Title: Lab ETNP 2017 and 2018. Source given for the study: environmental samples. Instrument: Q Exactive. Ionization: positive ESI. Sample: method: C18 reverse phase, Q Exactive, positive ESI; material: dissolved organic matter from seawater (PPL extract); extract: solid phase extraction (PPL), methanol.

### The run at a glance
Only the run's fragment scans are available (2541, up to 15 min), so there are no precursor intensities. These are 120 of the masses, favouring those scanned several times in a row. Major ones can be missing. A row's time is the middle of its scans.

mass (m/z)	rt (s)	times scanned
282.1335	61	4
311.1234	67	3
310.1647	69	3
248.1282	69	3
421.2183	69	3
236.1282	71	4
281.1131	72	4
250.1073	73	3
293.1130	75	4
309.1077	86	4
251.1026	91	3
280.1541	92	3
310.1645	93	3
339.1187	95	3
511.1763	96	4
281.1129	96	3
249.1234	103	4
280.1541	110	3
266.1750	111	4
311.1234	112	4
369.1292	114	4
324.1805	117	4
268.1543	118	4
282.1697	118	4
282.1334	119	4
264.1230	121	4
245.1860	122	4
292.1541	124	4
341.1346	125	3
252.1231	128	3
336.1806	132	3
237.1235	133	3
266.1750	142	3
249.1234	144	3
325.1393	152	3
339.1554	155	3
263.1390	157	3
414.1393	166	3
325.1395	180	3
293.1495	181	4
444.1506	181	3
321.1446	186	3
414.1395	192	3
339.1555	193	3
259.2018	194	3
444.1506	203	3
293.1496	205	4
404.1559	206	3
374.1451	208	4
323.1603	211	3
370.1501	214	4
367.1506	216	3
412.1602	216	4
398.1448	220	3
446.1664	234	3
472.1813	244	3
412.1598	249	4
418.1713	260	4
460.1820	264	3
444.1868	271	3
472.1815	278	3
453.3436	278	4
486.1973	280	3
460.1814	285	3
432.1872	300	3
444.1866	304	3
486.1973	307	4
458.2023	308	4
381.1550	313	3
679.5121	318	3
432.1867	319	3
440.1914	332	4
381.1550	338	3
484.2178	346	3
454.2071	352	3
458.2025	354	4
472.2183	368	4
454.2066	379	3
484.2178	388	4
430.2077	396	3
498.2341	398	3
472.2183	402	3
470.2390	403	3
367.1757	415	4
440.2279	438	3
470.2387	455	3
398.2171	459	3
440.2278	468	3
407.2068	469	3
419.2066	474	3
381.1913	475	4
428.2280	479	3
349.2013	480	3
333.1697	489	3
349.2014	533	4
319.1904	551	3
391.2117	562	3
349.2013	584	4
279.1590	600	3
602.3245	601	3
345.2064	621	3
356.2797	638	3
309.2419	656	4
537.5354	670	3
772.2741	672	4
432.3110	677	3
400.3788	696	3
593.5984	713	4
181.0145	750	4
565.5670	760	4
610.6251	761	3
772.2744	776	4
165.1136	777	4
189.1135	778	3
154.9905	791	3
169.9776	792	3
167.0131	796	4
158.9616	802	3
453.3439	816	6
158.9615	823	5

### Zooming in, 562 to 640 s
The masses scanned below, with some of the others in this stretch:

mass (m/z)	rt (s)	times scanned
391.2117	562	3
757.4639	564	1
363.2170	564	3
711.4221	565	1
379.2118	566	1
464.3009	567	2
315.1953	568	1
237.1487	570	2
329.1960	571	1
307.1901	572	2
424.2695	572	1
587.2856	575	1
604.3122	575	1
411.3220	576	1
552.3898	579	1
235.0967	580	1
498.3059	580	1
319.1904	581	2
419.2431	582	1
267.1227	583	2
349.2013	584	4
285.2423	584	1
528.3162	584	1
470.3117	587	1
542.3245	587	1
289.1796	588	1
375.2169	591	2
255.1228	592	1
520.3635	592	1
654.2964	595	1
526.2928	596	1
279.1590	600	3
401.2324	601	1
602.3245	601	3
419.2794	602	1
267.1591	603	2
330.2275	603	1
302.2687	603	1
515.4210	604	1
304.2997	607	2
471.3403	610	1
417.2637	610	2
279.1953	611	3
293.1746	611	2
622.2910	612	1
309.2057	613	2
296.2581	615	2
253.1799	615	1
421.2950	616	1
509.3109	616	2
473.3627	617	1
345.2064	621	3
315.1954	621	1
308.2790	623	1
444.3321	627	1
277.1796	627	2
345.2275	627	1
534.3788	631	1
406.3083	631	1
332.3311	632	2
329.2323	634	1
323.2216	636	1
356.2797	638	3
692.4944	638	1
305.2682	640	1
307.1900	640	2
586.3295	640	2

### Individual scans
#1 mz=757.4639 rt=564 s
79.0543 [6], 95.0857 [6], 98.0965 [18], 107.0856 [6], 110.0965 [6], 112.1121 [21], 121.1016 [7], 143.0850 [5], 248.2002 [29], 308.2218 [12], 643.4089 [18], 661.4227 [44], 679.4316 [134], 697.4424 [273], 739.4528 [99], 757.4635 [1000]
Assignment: C42H65N2O10+; most likely C42H64N2O10 as [M+H]+. No structure assigned. (p = 0.74).
Peaks:
98.0965 C6H12N+
112.1121 C7H14N+
248.2002 C16H26NO+
308.2218 C18H30NO3+
643.4089 C40H55N2O5+
661.4227 C40H57N2O6+
679.4316 C40H59N2O7+
697.4424 C40H61N2O8+
739.4528 C42H63N2O9+
757.4635 C42H65N2O10+ precursor
Chance of each structure for C42H64N2O10 [M+H]+:
0.05 CNCCNCC1(O)C2OC(=O)C=C2C2C(CC3(O)C2(C)CCC2C3(O)CC3CC(C(C)C4CCCC4)CCC4C(O)CCC2(C=O)C34OC(C)=O)C1O (in silico)
0.03 CNCCNCC1(O)C2OC(=O)C=C2C2C(CC3(OC(C)=O)C2(C)CCC2C3(O)CC3CC(C(C)C4CCCC4)CCC4C(O)CCC2(C=O)C34O)C1O (in silico)
0.03 CNCCNCC1(O)C2OC(=O)C=C2C2C(CC3(O)C2(C)CCC2C3(O)CC3CC(C(C)C4CCCC4)CCC4C(OC(C)=O)CCC2(C=O)C34O)C1O (in silico)
0.89 something else

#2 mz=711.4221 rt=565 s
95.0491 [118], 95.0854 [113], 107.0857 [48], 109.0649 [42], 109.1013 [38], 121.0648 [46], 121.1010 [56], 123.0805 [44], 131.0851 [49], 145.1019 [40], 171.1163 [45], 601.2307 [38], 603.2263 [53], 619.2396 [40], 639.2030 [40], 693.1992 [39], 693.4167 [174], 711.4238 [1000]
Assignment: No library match. No formula scored well. Fragments with one fitting formula: 171.1163 C13H15+, 131.0851 C10H11+, 123.0805 C8H11O+, 121.1010 C9H13+, 121.0648 C8H9O+, 109.1013 C8H13+, 109.0649 C7H9O+, 107.0857 C8H11+, 95.0854 C7H11+, 95.0491 C6H7O+.

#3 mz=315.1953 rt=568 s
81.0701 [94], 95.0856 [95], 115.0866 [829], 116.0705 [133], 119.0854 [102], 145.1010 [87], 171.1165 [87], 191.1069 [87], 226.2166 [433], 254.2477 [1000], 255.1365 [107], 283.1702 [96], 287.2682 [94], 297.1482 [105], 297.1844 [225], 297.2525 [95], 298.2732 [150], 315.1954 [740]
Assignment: The ion is C20H27O3+. A better scan would help confirm this. Some main peaks are unassigned, so the spectrum may be mixed.

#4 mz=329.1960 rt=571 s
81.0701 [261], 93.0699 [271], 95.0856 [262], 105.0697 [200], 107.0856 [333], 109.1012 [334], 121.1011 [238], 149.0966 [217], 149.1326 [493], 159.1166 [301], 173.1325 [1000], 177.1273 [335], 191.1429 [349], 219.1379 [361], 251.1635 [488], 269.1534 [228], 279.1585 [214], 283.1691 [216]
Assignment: C17H29O6+; most likely C17H28O6 as [M+H]+. No structure assigned. (p = 0.82).
Peaks:
81.0701 C6H9+
93.0699 C7H9+
95.0856 C7H11+
105.0697 C8H9+
107.0856 C8H11+
109.1012 C8H13+
121.1011 C9H13+
149.0966 C10H13O+
149.1326 C11H17+
159.1166 C12H15+
173.1325 C13H17+
177.1273 C12H17O+
191.1429 C13H19O+
219.1379 C14H19O2+
251.1635 C15H23O3+
279.1585 C16H23O4+

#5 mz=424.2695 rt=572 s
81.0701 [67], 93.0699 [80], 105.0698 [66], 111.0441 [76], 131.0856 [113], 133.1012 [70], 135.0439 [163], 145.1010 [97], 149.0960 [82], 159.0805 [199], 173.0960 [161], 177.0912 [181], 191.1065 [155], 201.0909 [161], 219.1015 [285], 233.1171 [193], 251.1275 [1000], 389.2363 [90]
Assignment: C23H38NO6+; most likely C23H34O6 as [M+NH4]+. No structure assigned. (p = 0.99).
Peaks:
81.0701 C6H9+
93.0699 C7H9+
105.0698 C8H9+
111.0441 C6H7O2+
131.0856 C10H11+
133.1012 C10H13+
135.0439 C8H7O2+
145.1010 C11H13+
149.0960 C10H13O+
159.0805 C11H11O+
173.0960 C12H13O+
177.0912 C11H13O2+
191.1065 C12H15O2+
201.0909 C13H13O2+
219.1015 C13H15O3+
233.1171 C14H17O3+
251.1275 C14H19O4+

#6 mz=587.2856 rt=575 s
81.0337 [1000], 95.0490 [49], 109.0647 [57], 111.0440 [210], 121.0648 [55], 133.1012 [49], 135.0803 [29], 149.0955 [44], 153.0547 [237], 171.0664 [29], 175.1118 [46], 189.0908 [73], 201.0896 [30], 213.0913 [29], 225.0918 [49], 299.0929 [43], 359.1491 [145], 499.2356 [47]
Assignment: The ion is C32H43O10+. (p = 0.99).
Peaks:
81.0337 C5H5O+
95.0490 C6H7O+
109.0647 C7H9O+
111.0440 C6H7O2+
121.0648 C8H9O+
133.1012 C10H13+
149.0955 C10H13O+
153.0547 C8H9O3+
175.1118 C12H15O+
189.0908 C12H13O2+
225.0918 C15H13O2+
359.1491 C20H23O6+

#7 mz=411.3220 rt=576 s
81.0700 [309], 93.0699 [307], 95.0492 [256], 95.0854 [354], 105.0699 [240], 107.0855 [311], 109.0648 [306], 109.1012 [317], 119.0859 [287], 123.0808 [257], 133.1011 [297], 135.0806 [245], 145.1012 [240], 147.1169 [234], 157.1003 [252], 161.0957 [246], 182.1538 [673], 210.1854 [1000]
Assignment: Best ion formula, uncertain: C23H43N2O4+. (p = 0.55).
Peaks:
81.0700 C6H9+
93.0699 C7H9+
95.0492 C6H7O+
95.0854 C7H11+
105.0699 C8H9+
107.0855 C8H11+
109.0648 C7H9O+
109.1012 C8H13+
119.0859 C9H11+
123.0808 C8H11O+
133.1011 C10H13+
135.0806 C9H11O+
145.1012 C11H13+
147.1169 C11H15+
157.1003 C12H13+
161.0957 C11H13O+
182.1538 C11H20NO+
210.1854 C13H24NO+

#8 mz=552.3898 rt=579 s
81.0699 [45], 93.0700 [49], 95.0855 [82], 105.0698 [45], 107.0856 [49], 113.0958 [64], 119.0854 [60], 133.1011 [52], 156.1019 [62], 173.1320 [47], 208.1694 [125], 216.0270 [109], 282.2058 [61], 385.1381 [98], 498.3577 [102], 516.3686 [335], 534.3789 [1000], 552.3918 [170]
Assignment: The ion is C31H54NO7+. (p = 1.00).
Peaks:
81.0699 C6H9+
93.0700 C7H9+
95.0855 C7H11+
105.0698 C8H9+
107.0856 C8H11+
113.0958 C7H13O+
119.0854 C9H11+
133.1011 C10H13+
156.1019 C8H14NO2+
173.1320 C13H17+
208.1694 C13H22NO+
216.0270 C8H8O7+•
282.2058 C16H28NO3+
498.3577 C31H48NO4+
516.3686 C31H50NO5+
534.3789 C31H52NO6+
552.3918 C31H54NO7+ precursor

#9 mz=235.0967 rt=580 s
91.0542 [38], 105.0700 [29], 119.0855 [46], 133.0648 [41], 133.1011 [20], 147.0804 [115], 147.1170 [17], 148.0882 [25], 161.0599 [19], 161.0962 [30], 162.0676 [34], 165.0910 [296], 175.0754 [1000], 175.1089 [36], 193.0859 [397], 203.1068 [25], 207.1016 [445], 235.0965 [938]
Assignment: The ion is C13H15O4+. (p = 1.00).
Peaks:
119.0855 C9H11+
133.0648 C9H9O+
147.0804 C10H11O+
165.0910 C10H13O2+
175.0754 C11H11O2+
193.0859 C11H13O3+
207.1016 C12H15O3+
235.0965 C13H15O4+ precursor

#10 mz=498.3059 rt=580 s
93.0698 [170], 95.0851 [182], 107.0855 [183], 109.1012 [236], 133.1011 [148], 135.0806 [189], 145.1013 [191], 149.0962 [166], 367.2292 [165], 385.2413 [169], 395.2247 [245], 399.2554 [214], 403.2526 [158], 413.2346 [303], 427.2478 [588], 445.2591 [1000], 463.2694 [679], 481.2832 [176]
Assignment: C26H44NO8+; most likely C26H40O8 as [M+NH4]+. No structure assigned. (p = 0.99).
Peaks:
93.0698 C7H9+
95.0851 C7H11+
107.0855 C8H11+
109.1012 C8H13+
133.1011 C10H13+
135.0806 C9H11O+
145.1013 C11H13+
149.0962 C10H13O+
427.2478 C26H35O5+
445.2591 C26H37O6+
463.2694 C26H39O7+

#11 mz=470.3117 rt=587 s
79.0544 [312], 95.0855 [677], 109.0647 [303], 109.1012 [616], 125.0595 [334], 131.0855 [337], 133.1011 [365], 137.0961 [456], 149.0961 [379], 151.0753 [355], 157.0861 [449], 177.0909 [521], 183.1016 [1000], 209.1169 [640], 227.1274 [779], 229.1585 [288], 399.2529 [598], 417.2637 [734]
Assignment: The ion is C25H44NO7+. (p = 1.00).
Peaks:
79.0544 C6H7+
95.0855 C7H11+
109.0647 C7H9O+
109.1012 C8H13+
125.0595 C7H9O2+
131.0855 C10H11+
133.1011 C10H13+
137.0961 C9H13O+
149.0961 C10H13O+
151.0753 C9H11O2+
157.0861 C8H13O3+
177.0909 C11H13O2+
183.1016 C10H15O3+
209.1169 C12H17O3+
227.1274 C12H19O4+
229.1585 C16H21O+
399.2529 C25H35O4+
417.2637 C25H37O5+

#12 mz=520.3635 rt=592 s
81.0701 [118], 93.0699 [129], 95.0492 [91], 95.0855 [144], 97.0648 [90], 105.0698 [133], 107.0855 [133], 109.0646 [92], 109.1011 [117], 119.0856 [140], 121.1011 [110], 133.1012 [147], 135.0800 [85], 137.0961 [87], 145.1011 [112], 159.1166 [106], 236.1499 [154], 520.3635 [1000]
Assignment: Level 3: LDGTS 20:5 | C30H49NO6 | [M+H]+. The chain is known only by its carbons and double bonds.
Peaks:
81.0701 C6H9+
93.0699 C7H9+
95.0492 C6H7O+
95.0855 C7H11+
97.0648 C6H9O+
105.0698 C8H9+
107.0855 C8H11+
109.0646 C7H9O+
109.1011 C8H13+
119.0856 C9H11+
121.1011 C9H13+
133.1012 C10H13+
135.0800 C9H11O+
137.0961 C9H13O+
145.1011 C11H13+
159.1166 C12H15+
236.1499 C10H22NO5+
520.3635 C30H50NO6+ precursor

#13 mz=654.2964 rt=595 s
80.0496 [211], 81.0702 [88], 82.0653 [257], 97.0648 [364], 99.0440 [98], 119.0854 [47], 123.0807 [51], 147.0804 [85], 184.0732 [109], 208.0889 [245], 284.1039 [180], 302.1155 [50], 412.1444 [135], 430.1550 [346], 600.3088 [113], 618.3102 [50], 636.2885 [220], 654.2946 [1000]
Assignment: C35H42F2N3O7+ fits the precursor's mass; [M+H]+ of C35H41F2N3O7. Structure not assigned.
Peaks:
80.0496 C5H6N+
81.0702 C6H9+
82.0653 C5H8N+
97.0648 C6H9O+
99.0440 C5H7O2+
119.0854 C9H11+
147.0804 C10H11O+
430.1550 C25H21FN3O3+
600.3088 C35H42N3O6+
636.2885 C35H40F2N3O6+
654.2946 C35H42F2N3O7+ precursor

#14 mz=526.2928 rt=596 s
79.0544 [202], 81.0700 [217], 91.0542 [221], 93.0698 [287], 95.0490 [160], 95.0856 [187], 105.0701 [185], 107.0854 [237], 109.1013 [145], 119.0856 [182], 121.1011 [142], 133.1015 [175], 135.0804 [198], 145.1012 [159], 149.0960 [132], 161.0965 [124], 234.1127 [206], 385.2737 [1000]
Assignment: The ion is C27H45NO7P+. (p = 0.98). Likely class: Glycerophospholipids.
Peaks:
79.0544 C6H7+
81.0700 C6H9+
91.0542 C7H7+
93.0698 C7H9+
95.0490 C6H7O+
95.0856 C7H11+
105.0701 C8H9+
107.0854 C8H11+
109.1013 C8H13+
119.0856 C9H11+
121.1011 C9H13+
133.1015 C10H13+
135.0804 C9H11O+
145.1012 C11H13+
149.0960 C10H13O+
161.0965 C11H13O+
234.1127 C13H16NO3+
385.2737 C25H37O3+

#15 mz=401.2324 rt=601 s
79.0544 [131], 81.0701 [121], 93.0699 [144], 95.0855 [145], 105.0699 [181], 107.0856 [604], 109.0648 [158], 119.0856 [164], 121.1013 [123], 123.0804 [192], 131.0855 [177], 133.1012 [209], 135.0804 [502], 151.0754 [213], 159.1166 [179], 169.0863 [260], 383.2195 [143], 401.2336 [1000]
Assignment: The ion is C24H33O5+. (p = 1.00).
Peaks:
79.0544 C6H7+
81.0701 C6H9+
93.0699 C7H9+
95.0855 C7H11+
105.0699 C8H9+
107.0856 C8H11+
109.0648 C7H9O+
119.0856 C9H11+
121.1013 C9H13+
123.0804 C8H11O+
131.0855 C10H11+
133.1012 C10H13+
135.0804 C9H11O+
151.0754 C9H11O2+
159.1166 C12H15+
169.0863 C9H13O3+
401.2336 C24H33O5+ precursor

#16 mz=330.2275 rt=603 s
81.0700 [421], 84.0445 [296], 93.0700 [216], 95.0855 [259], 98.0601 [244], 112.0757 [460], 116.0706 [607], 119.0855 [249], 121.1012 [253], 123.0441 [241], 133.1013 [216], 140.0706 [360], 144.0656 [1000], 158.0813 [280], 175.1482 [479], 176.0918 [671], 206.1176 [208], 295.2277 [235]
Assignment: C17H32NO5+; most likely C17H31NO5 as [M+H]+. No structure assigned. (p = 0.82).
Peaks:
81.0700 C6H9+
84.0445 C4H6NO+
93.0700 C7H9+
95.0855 C7H11+
98.0601 C5H8NO+
112.0757 C6H10NO+
116.0706 C5H10NO2+
119.0855 C9H11+
121.1012 C9H13+
123.0441 C7H7O2+
133.1013 C10H13+
140.0706 C7H10NO2+
144.0656 C6H10NO3+
158.0813 C7H12NO3+
175.1482 C13H19+
176.0918 C7H14NO4+
Chance of each structure for C17H31NO5 [M+H]+:
0.08 2-(undecanoylamino)hexanedioic acid, CCCCCCCCCCC(=O)NC(CCCC(=O)O)C(=O)O (in silico)
0.05 glutamate dodecanoic acid, CCCCCCCCCCCC(=O)NC(CCC(=O)O)C(=O)O
0.05 CCCCCCCCCC(=O)NC(CCCC(=O)OC)C(=O)O (in silico)
0.82 something else

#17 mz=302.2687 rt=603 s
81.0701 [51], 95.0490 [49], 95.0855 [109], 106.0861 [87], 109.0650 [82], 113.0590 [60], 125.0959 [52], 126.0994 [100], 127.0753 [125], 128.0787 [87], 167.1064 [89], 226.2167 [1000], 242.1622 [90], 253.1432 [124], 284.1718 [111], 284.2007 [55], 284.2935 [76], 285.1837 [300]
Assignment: Best ion formula, uncertain: C17H36NO3+. (p = 0.72).
Peaks:
81.0701 C6H9+
95.0490 C6H7O+
95.0855 C7H11+
106.0861 C4H12NO2+
109.0650 C7H9O+
113.0590 C6H9O2+
125.0959 C8H13O+
127.0753 C7H11O2+
226.2167 C14H28NO+

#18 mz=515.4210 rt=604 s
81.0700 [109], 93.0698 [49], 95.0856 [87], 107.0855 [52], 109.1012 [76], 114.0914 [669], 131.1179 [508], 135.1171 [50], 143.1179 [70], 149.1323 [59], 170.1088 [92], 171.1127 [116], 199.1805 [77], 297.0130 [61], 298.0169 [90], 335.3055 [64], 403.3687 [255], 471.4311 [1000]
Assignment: C32H55N2O3+; most likely C32H54N2O3 as [M+H]+. No structure assigned. (p = 0.93).
Peaks:
81.0700 C6H9+
93.0698 C7H9+
95.0856 C7H11+
107.0855 C8H11+
109.1012 C8H13+
114.0914 C6H12NO+
131.1179 C6H15N2O+
135.1171 C10H15+
143.1179 C7H15N2O+
149.1323 C11H17+
171.1127 C8H15N2O2+
199.1805 C11H23N2O+
335.3055 C21H39N2O+
403.3687 C26H47N2O+
471.4311 C31H55N2O+

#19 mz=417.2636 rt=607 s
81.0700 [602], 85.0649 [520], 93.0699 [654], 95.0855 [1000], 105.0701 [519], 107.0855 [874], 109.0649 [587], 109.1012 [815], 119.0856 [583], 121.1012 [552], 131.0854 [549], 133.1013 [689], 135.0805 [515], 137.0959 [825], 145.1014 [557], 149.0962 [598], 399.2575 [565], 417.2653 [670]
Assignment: The ion is C25H37O5+. (p = 1.00).
Peaks:
81.0700 C6H9+
85.0649 C5H9O+
93.0699 C7H9+
95.0855 C7H11+
105.0701 C8H9+
107.0855 C8H11+
109.0649 C7H9O+
109.1012 C8H13+
119.0856 C9H11+
121.1012 C9H13+
131.0854 C10H11+
133.1013 C10H13+
135.0805 C9H11O+
137.0959 C9H13O+
145.1014 C11H13+
149.0962 C10H13O+
417.2653 C25H37O5+ precursor

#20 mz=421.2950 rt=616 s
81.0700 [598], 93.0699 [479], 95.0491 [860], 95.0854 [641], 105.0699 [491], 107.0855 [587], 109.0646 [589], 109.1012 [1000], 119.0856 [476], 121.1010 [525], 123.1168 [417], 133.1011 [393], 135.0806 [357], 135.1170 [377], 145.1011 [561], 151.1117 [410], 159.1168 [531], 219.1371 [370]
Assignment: The ion is C25H41O5+. (p = 1.00).
Peaks:
81.0700 C6H9+
93.0699 C7H9+
95.0491 C6H7O+
95.0854 C7H11+
105.0699 C8H9+
107.0855 C8H11+
109.0646 C7H9O+
109.1012 C8H13+
119.0856 C9H11+
121.1010 C9H13+
123.1168 C9H15+
133.1011 C10H13+
135.0806 C9H11O+
135.1170 C10H15+
145.1011 C11H13+
151.1117 C10H15O+
159.1168 C12H15+
219.1371 C14H19O2+

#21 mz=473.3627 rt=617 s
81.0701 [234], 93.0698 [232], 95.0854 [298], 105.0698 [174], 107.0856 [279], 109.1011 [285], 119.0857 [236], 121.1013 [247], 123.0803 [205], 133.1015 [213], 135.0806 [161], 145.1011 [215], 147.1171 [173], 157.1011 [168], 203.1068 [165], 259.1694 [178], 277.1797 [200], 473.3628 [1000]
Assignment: The ion is C30H49O4+. (p = 1.00).
Peaks:
81.0701 C6H9+
93.0698 C7H9+
95.0854 C7H11+
105.0698 C8H9+
107.0856 C8H11+
109.1011 C8H13+
119.0857 C9H11+
121.1013 C9H13+
123.0803 C8H11O+
133.1015 C10H13+
135.0806 C9H11O+
145.1011 C11H13+
147.1171 C11H15+
157.1011 C12H13+
203.1068 C13H15O2+
259.1694 C17H23O2+
277.1797 C17H25O3+
473.3628 C30H49O4+ precursor

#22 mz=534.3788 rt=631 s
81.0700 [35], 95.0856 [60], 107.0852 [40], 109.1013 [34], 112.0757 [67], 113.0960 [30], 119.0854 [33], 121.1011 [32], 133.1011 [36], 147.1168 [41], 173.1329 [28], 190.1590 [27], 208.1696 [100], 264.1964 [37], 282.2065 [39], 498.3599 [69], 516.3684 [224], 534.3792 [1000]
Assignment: C31H52NO6+; most likely C31H51NO6 as [M+H]+. No structure assigned. (p = 0.86).
Peaks:
81.0700 C6H9+
95.0856 C7H11+
107.0852 C8H11+
109.1013 C8H13+
112.0757 C6H10NO+
113.0960 C7H13O+
119.0854 C9H11+
121.1011 C9H13+
133.1011 C10H13+
147.1168 C11H15+
173.1329 C13H17+
190.1590 C13H20N+
208.1696 C13H22NO+
264.1964 C16H26NO2+
282.2065 C16H28NO3+
516.3684 C31H50NO5+
534.3792 C31H52NO6+ precursor

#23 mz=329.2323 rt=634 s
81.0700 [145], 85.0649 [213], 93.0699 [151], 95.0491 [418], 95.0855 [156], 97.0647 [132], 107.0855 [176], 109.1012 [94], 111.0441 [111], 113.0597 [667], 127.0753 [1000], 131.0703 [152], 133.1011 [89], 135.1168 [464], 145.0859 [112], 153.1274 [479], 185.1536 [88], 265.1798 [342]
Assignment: The ion is C18H33O5+. (p = 0.97).
Peaks:
81.0700 C6H9+
85.0649 C5H9O+
93.0699 C7H9+
95.0491 C6H7O+
95.0855 C7H11+
97.0647 C6H9O+
107.0855 C8H11+
109.1012 C8H13+
111.0441 C6H7O2+
113.0597 C6H9O2+
127.0753 C7H11O2+
131.0703 C6H11O3+
133.1011 C10H13+
135.1168 C10H15+
145.0859 C7H13O3+
153.1274 C10H17O+
185.1536 C11H21O2+
265.1798 C16H25O3+

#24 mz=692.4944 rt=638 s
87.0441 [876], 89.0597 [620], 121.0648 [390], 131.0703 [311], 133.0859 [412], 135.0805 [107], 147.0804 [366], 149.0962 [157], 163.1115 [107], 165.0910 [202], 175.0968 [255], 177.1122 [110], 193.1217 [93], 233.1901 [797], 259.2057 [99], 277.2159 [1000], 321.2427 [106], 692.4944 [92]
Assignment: C36H70NO11+; most likely C36H66O11 as [M+NH4]+. No structure assigned. (p = 0.91).
Peaks:
87.0441 C4H7O2+
89.0597 C4H9O2+
121.0648 C8H9O+
131.0703 C6H11O3+
133.0859 C6H13O3+
135.0805 C9H11O+
147.0804 C10H11O+
149.0962 C10H13O+
163.1115 C11H15O+
165.0910 C10H13O2+
175.0968 C8H15O4+
177.1122 C8H17O4+
193.1217 C12H17O2+
233.1901 C16H25O+
259.2057 C18H27O+
277.2159 C18H29O2+
321.2427 C20H33O3+
692.4944 C36H70NO11+ precursor
Chance of each structure for C36H66O11 [M+NH4]+:
0.10 CCCCCCCCCc1ccc(OCCOCCOCCOCCOCCOCCOCCOCCOCCOCCOC)cc1
0.90 something else

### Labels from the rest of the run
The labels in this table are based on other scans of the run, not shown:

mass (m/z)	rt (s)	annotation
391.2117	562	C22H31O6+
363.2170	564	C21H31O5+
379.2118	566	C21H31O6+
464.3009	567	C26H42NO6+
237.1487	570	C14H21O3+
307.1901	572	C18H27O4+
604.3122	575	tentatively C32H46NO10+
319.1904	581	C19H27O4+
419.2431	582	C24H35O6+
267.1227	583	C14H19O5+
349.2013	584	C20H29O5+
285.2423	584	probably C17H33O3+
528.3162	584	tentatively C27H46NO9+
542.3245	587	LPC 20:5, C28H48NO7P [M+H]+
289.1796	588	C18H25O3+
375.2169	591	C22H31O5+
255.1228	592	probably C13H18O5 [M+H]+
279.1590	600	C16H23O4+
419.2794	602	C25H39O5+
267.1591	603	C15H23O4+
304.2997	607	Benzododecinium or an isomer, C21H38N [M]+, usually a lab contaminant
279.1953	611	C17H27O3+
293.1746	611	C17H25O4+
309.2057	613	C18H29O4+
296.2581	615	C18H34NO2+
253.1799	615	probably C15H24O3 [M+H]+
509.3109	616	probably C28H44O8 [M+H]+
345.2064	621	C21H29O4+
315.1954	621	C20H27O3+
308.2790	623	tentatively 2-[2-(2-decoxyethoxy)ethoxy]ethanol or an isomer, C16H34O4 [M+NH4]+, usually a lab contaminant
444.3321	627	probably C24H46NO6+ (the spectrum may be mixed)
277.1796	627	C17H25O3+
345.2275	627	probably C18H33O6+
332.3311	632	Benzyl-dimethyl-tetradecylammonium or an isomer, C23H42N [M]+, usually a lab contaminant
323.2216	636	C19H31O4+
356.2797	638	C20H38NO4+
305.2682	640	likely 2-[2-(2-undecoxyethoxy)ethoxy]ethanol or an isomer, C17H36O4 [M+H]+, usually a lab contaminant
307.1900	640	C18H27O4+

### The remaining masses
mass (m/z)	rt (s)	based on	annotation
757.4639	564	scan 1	probably C42H64N2O10 [M+H]+
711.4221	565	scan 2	unlabelled
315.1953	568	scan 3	probably C20H27O3+ (the spectrum may be mixed)
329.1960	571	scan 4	probably C17H28O6 [M+H]+
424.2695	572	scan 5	probably C23H34O6 [M+NH4]+
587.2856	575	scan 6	C32H43O10+
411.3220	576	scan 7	tentatively C23H43N2O4+
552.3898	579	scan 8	C31H54NO7+
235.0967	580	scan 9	C13H15O4+
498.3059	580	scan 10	probably C26H40O8 [M+NH4]+
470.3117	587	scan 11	C25H44NO7+
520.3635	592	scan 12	LDGTS 20:5, C30H49NO6 [M+H]+
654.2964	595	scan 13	probably C35H41F2N3O7 [M+H]+
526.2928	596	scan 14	C27H45NO7P+
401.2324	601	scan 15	C24H33O5+
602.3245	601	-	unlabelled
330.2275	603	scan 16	probably C17H31NO5 [M+H]+
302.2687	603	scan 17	tentatively C17H36NO3+
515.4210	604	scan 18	probably C32H54N2O3 [M+H]+
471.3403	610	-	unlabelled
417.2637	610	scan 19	C25H37O5+
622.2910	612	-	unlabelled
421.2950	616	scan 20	C25H41O5+
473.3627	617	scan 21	C30H49O4+
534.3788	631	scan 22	probably C31H51NO6 [M+H]+
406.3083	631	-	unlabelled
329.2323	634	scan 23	C18H33O5+
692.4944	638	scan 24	probably C36H66O11 [M+NH4]+, in a PEG-type series, so probably a contaminant
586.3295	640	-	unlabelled